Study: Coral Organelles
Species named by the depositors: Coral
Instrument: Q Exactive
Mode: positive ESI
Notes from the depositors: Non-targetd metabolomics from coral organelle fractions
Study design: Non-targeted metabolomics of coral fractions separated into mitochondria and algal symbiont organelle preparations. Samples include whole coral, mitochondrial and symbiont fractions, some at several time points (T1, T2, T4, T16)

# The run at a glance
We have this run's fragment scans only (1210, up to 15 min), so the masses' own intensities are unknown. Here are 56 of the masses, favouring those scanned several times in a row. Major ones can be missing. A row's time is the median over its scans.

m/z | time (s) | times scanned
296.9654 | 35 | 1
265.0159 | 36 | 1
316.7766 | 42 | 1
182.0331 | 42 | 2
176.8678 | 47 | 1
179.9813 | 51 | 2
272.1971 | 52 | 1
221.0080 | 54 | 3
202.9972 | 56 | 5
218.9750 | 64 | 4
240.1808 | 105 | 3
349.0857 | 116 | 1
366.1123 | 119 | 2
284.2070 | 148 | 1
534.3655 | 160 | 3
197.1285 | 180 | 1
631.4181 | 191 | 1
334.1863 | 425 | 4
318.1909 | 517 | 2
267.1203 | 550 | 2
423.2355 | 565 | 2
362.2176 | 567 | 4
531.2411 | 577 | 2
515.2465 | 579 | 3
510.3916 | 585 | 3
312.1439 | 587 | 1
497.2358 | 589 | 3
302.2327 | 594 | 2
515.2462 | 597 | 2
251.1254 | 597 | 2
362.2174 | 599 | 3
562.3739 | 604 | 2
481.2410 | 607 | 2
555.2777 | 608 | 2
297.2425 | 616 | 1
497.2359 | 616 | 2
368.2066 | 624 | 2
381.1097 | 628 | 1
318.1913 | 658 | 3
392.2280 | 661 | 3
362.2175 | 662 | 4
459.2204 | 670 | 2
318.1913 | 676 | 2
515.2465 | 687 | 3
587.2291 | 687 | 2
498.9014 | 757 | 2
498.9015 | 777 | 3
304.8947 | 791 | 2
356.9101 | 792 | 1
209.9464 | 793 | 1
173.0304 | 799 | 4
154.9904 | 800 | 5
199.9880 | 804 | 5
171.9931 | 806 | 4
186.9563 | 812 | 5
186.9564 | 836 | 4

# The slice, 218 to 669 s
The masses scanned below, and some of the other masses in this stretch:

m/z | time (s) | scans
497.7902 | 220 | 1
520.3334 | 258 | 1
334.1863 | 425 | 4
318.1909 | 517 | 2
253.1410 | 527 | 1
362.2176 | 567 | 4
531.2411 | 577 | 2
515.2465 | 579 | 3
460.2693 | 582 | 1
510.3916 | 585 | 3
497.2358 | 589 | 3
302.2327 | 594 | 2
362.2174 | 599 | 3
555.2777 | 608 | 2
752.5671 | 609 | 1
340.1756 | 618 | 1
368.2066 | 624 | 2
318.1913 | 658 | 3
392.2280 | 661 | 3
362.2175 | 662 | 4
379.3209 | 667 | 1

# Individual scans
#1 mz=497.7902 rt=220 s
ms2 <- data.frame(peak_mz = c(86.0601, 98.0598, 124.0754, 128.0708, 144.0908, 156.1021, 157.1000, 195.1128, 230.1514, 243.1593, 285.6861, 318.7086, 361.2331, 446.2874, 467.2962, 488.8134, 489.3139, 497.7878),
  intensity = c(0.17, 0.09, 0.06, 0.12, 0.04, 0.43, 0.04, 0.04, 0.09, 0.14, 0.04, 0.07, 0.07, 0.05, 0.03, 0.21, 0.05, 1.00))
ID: Low-mass fragments fit 156.1021 C8H14NO2+, 128.0708 C6H10NO2+, 124.0754 C7H10NO+, 98.0598 C5H8NO+, 86.0601 C4H8NO+.

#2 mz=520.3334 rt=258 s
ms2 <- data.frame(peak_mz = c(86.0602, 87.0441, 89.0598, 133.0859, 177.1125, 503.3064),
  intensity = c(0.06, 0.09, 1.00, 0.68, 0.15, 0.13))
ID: The ion is C22H50NO12+. Estimated probability 0.98.
Peaks: 503.3064: C22H47O12+; 177.1125: C8H17O4+; 133.0859: C6H13O3+; 89.0598: C4H9O2+; 87.0441: C4H7O2+

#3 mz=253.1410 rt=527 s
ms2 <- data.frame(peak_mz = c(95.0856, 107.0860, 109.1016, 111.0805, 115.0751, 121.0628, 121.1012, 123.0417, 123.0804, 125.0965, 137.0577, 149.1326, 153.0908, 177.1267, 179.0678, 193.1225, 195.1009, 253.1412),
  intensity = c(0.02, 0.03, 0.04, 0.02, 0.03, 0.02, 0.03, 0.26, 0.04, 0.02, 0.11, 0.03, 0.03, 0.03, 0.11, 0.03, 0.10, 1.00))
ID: Likely formula C12H22O4 ([M+Na]+, ion C12H22NaO4+). Estimated probability 0.90.
Peaks: 253.1412: C12H22NaO4+ (precursor); 193.1225: C12H17O2+; 177.1267: C12H17O+; 153.0908: C9H13O2+; 149.1326: C11H17+; 137.0577: C6H10NaO2+; 125.0965: C8H13O+; 121.1012: C9H13+; 121.0628: C6H10NaO+; 115.0751: C6H11O2+; 111.0805: C7H11O+; 109.1016: C8H13+; 107.0860: C8H11+; 95.0856: C7H11+

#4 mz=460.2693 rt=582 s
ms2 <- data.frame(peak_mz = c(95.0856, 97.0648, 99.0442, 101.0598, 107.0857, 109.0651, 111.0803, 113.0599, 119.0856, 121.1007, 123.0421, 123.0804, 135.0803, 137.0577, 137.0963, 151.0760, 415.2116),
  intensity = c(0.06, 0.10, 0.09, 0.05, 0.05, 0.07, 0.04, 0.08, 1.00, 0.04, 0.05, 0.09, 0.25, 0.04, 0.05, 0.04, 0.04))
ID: Formula C25H35N5O2 ([M+Na]+), rings plus double bonds: 11. No structure assigned.
Peaks: 415.2116: C23H28N4NaO2+; 151.0760: C9H11O2+; 137.0963: C9H13O+; 137.0577: C6H10NaO2+; 135.0803: C9H11O+; 121.1007: C9H13+; 119.0856: C9H11+; 113.0599: C6H9O2+; 111.0803: C7H11O+; 109.0651: C7H9O+; 107.0857: C8H11+; 101.0598: C5H9O2+; 99.0442: C5H7O2+; 97.0648: C6H9O+; 95.0856: C7H11+

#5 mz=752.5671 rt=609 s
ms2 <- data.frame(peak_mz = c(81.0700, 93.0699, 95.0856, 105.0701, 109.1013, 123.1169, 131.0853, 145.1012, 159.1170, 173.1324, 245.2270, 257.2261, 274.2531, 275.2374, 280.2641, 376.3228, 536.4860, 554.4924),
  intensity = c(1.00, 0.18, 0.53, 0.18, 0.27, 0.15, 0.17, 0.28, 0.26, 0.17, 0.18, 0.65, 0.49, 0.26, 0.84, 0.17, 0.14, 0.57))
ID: Probably HexCer 37:4;O3, C43H77NO9, as [M+H]+. Estimated probability 0.72.
Peaks: 554.4924: C37H64NO2+; 376.3228: C24H42NO2+; 280.2641: C18H34NO+; 275.2374: C19H31O+; 274.2531: C19H32N+; 257.2261: C19H29+; 245.2270: C18H29+; 173.1324: C13H17+; 159.1170: C12H15+; 145.1012: C11H13+; 131.0853: C10H11+; 123.1169: C9H15+; 109.1013: C8H13+; 105.0701: C8H9+; 95.0856: C7H11+; 93.0699: C7H9+; 81.0700: C6H9+

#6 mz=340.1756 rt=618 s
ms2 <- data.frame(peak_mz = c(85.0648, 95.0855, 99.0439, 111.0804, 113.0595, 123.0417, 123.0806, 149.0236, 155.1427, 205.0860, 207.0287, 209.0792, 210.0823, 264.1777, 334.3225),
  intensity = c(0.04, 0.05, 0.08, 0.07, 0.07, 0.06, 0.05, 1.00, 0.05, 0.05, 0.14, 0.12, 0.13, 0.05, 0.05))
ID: Likely formula C17H22O6 ([M+NH4]+, ion C17H26NO6+). Estimated probability 0.96. Likely class: Benzene and substituted derivatives.
Peaks: 205.0860: C12H13O3+; 155.1427: C10H19O+; 149.0236: C8H5O3+; 113.0595: C6H9O2+; 111.0804: C7H11O+; 99.0439: C5H7O2+; 95.0855: C7H11+; 85.0648: C5H9O+

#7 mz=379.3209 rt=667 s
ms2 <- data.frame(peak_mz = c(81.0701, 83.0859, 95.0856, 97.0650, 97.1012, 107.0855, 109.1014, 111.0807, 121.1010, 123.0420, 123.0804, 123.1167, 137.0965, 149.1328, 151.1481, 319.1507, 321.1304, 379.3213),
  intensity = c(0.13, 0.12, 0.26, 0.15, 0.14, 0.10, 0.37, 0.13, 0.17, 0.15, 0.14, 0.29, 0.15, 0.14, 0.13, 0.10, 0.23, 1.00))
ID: Best ion formula, uncertain: C24H43O3+. Estimated probability 0.82.
Peaks: 379.3213: C24H43O3+ (precursor); 151.1481: C11H19+; 149.1328: C11H17+; 137.0965: C9H13O+; 123.1167: C9H15+; 121.1010: C9H13+; 111.0807: C7H11O+; 109.1014: C8H13+; 107.0855: C8H11+; 97.1012: C7H13+; 97.0650: C6H9O+; 95.0856: C7H11+; 83.0859: C6H11+; 81.0701: C6H9+

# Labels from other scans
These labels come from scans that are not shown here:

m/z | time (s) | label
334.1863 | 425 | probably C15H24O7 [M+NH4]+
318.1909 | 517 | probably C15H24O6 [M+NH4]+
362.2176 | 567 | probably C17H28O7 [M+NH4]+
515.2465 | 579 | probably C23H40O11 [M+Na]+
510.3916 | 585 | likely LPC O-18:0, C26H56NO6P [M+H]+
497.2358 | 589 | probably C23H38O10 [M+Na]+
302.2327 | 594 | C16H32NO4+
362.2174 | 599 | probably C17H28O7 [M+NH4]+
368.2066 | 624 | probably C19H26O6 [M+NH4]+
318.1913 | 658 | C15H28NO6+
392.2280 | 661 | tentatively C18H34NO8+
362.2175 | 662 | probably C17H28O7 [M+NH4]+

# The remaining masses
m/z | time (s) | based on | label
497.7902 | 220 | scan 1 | no label
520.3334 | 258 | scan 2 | C22H50NO12+
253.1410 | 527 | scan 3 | probably C12H22O4 [M+Na]+
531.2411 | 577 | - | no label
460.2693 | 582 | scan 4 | probably C25H35N5O2 [M+Na]+
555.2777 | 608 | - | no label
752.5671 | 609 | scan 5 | likely HexCer 37:4;O3, C43H77NO9 [M+H]+
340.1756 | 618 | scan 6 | probably C17H22O6 [M+NH4]+
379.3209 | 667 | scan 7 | tentatively C24H43O3+